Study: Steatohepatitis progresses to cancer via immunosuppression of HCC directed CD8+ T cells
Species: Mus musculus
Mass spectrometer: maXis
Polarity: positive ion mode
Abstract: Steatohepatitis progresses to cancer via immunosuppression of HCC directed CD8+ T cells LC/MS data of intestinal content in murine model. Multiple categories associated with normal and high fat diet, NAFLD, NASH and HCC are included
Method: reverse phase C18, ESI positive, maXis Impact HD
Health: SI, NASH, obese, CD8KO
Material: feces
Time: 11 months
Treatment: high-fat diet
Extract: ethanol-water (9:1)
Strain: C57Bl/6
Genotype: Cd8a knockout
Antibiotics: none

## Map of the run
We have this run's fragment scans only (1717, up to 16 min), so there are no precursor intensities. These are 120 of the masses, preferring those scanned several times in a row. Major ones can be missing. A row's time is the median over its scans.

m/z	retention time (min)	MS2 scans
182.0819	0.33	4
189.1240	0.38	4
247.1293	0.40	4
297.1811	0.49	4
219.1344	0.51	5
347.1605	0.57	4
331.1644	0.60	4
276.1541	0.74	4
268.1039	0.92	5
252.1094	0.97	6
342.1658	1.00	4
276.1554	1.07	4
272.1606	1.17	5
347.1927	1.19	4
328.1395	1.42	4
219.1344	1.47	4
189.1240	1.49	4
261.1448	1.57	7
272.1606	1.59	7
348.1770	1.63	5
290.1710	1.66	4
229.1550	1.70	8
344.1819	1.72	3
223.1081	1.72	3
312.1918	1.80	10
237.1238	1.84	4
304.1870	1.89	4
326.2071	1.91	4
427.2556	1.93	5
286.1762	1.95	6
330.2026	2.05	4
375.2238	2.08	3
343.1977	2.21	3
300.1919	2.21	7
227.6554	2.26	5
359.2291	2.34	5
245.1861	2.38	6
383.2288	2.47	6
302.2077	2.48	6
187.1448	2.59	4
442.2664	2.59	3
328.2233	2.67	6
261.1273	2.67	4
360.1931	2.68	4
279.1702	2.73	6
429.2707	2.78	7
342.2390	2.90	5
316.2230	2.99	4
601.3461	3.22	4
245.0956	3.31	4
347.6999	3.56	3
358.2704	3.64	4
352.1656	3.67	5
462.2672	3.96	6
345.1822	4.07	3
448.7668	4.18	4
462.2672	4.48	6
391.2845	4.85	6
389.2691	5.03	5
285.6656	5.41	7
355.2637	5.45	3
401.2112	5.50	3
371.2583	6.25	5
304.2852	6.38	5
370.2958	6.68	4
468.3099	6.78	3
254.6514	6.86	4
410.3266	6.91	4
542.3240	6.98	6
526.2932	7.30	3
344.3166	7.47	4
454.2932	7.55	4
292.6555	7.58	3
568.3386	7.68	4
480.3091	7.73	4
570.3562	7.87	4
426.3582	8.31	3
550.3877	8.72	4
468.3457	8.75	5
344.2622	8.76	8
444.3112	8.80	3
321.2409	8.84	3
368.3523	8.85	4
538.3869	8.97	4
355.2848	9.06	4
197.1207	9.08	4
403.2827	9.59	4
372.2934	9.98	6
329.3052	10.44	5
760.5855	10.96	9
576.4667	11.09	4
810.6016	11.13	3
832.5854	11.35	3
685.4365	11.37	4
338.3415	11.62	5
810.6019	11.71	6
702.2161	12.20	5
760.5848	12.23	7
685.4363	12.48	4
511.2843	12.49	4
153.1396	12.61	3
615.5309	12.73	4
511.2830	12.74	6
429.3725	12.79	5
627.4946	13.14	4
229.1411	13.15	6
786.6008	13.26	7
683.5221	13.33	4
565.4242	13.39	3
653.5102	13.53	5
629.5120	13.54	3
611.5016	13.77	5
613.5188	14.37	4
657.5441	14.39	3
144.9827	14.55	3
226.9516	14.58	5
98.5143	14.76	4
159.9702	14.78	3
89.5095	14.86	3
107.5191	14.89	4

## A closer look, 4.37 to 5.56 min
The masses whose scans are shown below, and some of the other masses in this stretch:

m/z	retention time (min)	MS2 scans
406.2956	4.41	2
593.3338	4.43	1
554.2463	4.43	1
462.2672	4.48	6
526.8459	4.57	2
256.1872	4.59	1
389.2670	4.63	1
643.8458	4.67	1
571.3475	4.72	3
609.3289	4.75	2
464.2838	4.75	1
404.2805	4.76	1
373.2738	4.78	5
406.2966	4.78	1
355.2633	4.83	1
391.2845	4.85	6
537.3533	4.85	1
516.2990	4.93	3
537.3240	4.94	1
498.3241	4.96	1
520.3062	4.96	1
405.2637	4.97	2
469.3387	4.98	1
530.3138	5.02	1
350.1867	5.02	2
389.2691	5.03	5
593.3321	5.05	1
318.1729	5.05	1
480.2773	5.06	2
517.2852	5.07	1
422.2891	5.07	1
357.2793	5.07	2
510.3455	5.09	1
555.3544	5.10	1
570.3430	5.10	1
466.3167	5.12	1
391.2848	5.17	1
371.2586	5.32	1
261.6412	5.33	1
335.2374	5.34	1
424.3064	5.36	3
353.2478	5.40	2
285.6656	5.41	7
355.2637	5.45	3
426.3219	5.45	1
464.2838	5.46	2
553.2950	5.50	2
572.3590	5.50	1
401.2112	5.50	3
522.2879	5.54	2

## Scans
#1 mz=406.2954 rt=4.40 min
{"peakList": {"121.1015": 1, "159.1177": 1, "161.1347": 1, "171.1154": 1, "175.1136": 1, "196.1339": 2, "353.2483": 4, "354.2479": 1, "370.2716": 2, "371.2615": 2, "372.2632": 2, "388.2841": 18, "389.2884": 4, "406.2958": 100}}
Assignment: Composition C24H40NO4+; not identified further. This ion alone may not settle the call.

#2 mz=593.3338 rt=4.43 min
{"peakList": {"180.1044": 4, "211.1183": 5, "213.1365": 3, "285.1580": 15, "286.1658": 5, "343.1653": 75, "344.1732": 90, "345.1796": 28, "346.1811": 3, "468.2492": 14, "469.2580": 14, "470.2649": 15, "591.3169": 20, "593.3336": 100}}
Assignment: C33H45N4O6+; most likely C33H44N4O6 as [M+H]+. No structure assigned. Confidence 0.86. Class: Tetrapyrroles and derivatives.
Assigned peaks:
- 211.1183: C8H19O6+
- 285.1580: C12H21N4O4+
- 286.1658: C14H24NO5+
- 343.1653: C19H23N2O4+
- 344.1732: C19H24N2O4+•
- 345.1796: C14H25N4O6+
- 468.2492: C26H34N3O5+
- 469.2580: C26H35N3O5+•
- 470.2649: C26H36N3O5+
- 593.3336: C33H45N4O6+ (precursor)
Possible structures for C33H44N4O6 [M+H]+ (probability):
- CCC1=C(C)C(=O)NC1CC1=NC(=Cc2[nH]c(CC3NC(=O)C(CC)C3C)c(C)c2CCC(=O)O)C(CCC(=O)O)=C1C (in silico) 12%
- CCC=C(C)C(Cc1[nH]c(C=C2N=C(CC3NC(=O)C(C)=C3CC)C(C)=C2CCC(=O)O)c(CCC(=O)O)c1C)NC=O 4%
- none of these 84%

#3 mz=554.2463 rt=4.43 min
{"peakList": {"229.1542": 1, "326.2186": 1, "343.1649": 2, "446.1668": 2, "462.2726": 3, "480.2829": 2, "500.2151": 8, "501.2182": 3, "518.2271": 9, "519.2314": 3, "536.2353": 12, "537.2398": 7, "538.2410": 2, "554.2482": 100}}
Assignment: Losses from the precursor: 2 H2O to 518.2271, 3 H2O to 500.2151. Formula: undetermined. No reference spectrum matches.

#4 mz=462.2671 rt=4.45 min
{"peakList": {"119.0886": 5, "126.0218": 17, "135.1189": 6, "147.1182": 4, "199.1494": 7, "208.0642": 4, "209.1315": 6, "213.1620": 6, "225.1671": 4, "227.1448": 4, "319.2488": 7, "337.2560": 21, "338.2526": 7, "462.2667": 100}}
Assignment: Best ion formula, uncertain: C26H40NO4S+. Confidence 0.53.
Assigned peaks:
- 119.0886: C6H15S+
- 126.0218: C2H8NO3S+
- 147.1182: C11H15+
- 199.1494: C15H19+
- 208.0642: C7H14NO4S+
- 225.1671: C14H25S+
- 227.1448: C16H19O+
- 337.2560: C21H37OS+
- 338.2526: C20H36NOS+
- 462.2667: C26H40NO4S+ (precursor)

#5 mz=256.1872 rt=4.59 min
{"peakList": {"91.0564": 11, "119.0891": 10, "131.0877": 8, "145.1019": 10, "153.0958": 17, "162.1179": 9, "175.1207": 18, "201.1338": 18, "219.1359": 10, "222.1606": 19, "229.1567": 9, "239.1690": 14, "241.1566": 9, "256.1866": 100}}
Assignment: Formula: undetermined. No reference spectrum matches.

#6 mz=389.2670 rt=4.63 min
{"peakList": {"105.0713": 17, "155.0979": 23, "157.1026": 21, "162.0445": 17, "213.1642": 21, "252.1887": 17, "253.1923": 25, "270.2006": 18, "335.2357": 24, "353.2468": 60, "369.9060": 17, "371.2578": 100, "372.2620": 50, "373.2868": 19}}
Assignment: Losses from the precursor: H2O to 371.2578, 2 H2O to 353.2468, 3 H2O to 335.2357. Fragments with one fitting formula: 157.1026 C12H13+. Formula: undetermined. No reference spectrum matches.

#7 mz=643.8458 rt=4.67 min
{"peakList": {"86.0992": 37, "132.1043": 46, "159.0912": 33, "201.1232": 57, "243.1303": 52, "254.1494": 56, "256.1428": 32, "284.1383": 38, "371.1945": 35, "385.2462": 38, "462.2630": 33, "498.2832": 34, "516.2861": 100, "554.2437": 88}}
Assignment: Formula: undetermined. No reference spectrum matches.

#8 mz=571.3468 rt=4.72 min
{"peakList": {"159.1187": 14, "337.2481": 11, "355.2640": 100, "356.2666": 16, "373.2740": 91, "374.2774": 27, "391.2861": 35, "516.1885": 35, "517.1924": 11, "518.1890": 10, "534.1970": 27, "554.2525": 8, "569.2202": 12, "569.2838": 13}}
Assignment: C30H51O10+; most likely C30H50O10 as [M+H]+. No structure assigned. Much of the strong signal is not assigned to this ion.

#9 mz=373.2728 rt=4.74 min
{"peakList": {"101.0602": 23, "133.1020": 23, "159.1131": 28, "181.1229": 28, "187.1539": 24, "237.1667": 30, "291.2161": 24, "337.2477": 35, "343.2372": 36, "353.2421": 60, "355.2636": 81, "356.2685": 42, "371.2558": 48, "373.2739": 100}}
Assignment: Composition C24H37O3+; not identified further. This scan alone may not settle the call. Much of the strong signal is not assigned to this ion.

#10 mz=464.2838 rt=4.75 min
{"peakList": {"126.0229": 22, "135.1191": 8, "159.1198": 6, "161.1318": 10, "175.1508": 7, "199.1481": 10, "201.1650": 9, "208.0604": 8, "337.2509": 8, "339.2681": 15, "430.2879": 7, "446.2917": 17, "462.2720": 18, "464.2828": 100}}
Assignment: Composition C26H42NO4S+; not identified further.

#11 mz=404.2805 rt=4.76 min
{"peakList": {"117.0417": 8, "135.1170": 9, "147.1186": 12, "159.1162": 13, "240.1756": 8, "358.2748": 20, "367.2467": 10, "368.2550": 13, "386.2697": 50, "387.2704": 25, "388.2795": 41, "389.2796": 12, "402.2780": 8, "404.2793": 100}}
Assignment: Best ion formula, uncertain: C24H38NO4+.

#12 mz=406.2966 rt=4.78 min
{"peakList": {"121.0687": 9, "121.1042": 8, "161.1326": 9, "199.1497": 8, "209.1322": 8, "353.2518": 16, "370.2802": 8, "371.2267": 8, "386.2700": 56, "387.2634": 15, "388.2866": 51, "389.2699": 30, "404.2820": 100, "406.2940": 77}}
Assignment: Losses from the precursor: H2O to 388.2866. Formula candidates: C24H40NO4+, score 0.93. If C24H40NO4+: fragment formulas: 389.2699 C24H37O4+, 388.2866 C24H38NO3+, 199.1497 C15H19+, 161.1326 C12H17+. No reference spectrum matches.

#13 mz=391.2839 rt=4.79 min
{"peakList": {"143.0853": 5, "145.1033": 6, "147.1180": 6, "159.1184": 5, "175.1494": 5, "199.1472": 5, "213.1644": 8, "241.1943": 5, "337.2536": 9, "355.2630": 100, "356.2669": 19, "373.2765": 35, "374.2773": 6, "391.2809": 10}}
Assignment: Composition C24H39O4+; not identified further. This scan alone may not settle the call.

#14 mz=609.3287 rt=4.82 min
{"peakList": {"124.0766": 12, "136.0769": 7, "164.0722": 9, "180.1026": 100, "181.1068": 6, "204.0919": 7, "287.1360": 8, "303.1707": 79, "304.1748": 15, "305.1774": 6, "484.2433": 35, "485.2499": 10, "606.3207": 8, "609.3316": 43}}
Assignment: C33H45N4O7+; most likely C33H44N4O7 as [M+H]+. No structure assigned. This scan alone may not settle the call. Confidence 0.89.
Assigned peaks:
- 124.0766: C7H10NO+
- 136.0769: C8H10NO+
- 164.0722: C9H10NO2+
- 180.1026: C10H14NO2+
- 287.1360: C11H19N4O5+
- 303.1707: C17H23N2O3+
- 609.3316: C33H45N4O7+ (precursor)

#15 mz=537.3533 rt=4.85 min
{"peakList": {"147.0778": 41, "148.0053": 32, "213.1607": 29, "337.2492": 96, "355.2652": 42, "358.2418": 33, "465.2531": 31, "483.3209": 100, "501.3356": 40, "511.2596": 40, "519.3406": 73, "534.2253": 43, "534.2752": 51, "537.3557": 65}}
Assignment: Best ion formula, uncertain: C29H49N2O7+.

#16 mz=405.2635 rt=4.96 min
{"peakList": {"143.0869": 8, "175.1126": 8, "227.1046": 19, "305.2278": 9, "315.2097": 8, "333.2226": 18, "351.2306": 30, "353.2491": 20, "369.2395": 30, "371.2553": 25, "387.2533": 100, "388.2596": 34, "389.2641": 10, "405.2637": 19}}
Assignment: Composition C24H37O5+; not identified further. This scan alone may not settle the call.

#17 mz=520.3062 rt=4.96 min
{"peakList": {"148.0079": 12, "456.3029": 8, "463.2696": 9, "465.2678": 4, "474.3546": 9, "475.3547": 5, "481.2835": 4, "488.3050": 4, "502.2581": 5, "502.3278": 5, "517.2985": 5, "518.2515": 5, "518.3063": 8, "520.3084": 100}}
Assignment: Composition C27H47NNaO5S+; not identified further. This ion alone may not settle the call.

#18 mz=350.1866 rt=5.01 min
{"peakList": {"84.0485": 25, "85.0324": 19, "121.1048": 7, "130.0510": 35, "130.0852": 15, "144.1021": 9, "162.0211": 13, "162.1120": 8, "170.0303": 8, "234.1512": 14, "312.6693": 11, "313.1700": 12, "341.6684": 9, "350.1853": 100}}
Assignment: Fragments with one fitting formula: 130.0510 C5H8NO3+. Formula: undetermined. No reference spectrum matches.

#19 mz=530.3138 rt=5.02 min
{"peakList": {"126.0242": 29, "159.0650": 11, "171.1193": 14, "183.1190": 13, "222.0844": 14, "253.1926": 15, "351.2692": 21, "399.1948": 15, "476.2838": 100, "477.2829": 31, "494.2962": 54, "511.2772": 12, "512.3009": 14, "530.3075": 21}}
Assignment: Best ion formula, uncertain: C27H48NO7S+.

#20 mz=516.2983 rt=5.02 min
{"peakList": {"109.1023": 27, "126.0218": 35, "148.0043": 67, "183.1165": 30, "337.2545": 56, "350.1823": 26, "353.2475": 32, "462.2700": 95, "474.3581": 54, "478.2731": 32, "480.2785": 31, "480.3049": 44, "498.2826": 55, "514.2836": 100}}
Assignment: Best ion formula, uncertain: C26H46NO7S+.

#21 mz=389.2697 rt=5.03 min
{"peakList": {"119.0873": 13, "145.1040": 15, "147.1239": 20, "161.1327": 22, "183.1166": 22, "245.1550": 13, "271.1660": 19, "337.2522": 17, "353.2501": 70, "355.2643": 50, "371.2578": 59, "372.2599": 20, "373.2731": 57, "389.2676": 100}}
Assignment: Losses from the precursor: 2 H2O to 353.2501. Fragments with one fitting formula: 161.1327 C12H17+. Formula: undetermined. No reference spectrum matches.

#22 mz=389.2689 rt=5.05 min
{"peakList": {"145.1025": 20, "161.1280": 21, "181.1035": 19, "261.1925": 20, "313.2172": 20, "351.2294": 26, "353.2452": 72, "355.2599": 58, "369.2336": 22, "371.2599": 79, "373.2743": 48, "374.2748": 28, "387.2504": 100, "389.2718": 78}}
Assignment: Best ion formula, uncertain: C24H37O4+.

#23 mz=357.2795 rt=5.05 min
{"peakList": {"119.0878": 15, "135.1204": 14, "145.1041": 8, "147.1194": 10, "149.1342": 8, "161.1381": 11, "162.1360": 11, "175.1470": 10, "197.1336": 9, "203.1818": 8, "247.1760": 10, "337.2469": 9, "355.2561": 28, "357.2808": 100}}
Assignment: Best ion formula, uncertain: C24H37O2+.

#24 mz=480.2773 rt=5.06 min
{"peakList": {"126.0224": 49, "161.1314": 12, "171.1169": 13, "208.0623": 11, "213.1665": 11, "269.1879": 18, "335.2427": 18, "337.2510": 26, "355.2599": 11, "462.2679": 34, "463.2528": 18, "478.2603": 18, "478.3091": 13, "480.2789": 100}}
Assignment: Composition C26H42NO5S+; not identified further.

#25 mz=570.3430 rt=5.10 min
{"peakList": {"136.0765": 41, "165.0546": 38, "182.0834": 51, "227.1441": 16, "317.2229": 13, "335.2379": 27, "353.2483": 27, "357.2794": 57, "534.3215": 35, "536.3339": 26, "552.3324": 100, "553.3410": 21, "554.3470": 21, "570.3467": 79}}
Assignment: Composition C33H48NO7+; not identified further. Confidence 0.97.
Assigned peaks:
- 136.0765: C8H10NO+
- 165.0546: C9H9O3+
- 227.1441: C16H19O+
- 335.2379: C24H31O+
- 353.2483: C24H33O2+
- 357.2794: C24H37O2+
- 534.3215: C33H44NO5+ (loss of 2 H2O)
- 552.3324: C33H46NO6+ (loss of H2O)
- 553.3410: C33H47NO6+•
- 570.3467: C33H48NO7+ (precursor)

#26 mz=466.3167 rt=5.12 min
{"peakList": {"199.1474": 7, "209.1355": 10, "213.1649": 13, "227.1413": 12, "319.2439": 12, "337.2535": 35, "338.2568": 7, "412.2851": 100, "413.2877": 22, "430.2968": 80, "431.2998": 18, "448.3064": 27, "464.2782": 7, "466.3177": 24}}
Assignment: Level 2: glycocholic acid | C26H43NO6 | [M+H]+ | CC(CCC(=O)NCC(=O)O)C1CCC2C3C(O)CC4CC(O)CCC4(C)C3CC(O)C12C.
Assigned peaks:
- 213.1649: C16H21+
- 319.2439: C24H31+
- 337.2535: C24H33O+
- 412.2851: C26H38NO3+ (loss of 3 H2O)
- 430.2968: C26H40NO4+ (loss of 2 H2O)
- 448.3064: C26H42NO5+ (loss of H2O)
- 466.3177: C26H44NO6+ (precursor)

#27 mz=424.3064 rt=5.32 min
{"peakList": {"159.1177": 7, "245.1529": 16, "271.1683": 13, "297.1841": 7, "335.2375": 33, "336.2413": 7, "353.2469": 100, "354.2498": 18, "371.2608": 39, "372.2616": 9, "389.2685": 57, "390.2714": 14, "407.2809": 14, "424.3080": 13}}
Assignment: Composition C24H42NO5+; not identified further.

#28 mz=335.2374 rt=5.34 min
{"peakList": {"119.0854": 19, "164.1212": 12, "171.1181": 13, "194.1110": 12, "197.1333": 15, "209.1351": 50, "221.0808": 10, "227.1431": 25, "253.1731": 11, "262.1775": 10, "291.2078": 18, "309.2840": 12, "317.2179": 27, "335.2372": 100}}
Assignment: Best ion formula, uncertain: C24H31O+. This ion alone may not settle the call.

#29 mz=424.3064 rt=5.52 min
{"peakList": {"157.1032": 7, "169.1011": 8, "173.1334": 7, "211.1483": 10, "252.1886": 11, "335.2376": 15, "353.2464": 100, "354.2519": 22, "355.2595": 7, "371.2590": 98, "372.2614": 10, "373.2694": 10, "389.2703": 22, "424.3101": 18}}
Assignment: Composition C24H42NO5+; not identified further. This scan alone may not settle the call.

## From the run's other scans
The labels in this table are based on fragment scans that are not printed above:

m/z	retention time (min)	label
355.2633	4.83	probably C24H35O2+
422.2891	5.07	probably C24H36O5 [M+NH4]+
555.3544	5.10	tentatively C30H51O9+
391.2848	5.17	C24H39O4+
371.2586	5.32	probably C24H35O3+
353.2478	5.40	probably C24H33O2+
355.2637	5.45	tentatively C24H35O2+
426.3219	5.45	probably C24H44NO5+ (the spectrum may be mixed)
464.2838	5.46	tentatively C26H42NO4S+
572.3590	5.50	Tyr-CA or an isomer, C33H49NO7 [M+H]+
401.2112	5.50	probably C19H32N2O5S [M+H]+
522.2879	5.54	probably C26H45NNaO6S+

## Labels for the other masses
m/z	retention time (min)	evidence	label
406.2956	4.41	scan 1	probably C24H40NO4+
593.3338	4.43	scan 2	probably C33H44N4O6 [M+H]+
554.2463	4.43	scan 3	unknown
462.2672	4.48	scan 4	tentatively C26H40NO4S+
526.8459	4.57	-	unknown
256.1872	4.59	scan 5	unknown
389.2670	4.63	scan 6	unknown
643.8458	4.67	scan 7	unknown
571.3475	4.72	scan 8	probably C30H50O10 [M+H]+ (the spectrum may be mixed)
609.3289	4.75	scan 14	probably C33H44N4O7 [M+H]+
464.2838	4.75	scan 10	probably C26H42NO4S+
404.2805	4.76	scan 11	tentatively C24H38NO4+
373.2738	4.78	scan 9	probably C24H37O3+ (the spectrum may be mixed)
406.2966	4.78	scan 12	unknown
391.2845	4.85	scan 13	probably C24H39O4+
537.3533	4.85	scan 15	tentatively C29H49N2O7+
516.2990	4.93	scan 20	tentatively C26H46NO7S+
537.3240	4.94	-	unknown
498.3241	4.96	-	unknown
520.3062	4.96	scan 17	probably C27H47NNaO5S+
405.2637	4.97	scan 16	probably C24H37O5+
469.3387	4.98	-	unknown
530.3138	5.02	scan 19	tentatively C27H48NO7S+
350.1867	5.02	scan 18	unknown
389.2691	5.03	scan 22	tentatively C24H37O4+
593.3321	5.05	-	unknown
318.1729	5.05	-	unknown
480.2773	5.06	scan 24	probably C26H42NO5S+
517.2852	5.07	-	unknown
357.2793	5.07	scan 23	tentatively C24H37O2+
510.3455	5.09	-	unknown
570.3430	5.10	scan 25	C33H48NO7+
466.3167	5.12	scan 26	putatively glycocholic acid, C26H43NO6 [M+H]+
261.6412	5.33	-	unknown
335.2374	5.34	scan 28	tentatively C24H31O+
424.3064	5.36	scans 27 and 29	probably C24H42NO5+
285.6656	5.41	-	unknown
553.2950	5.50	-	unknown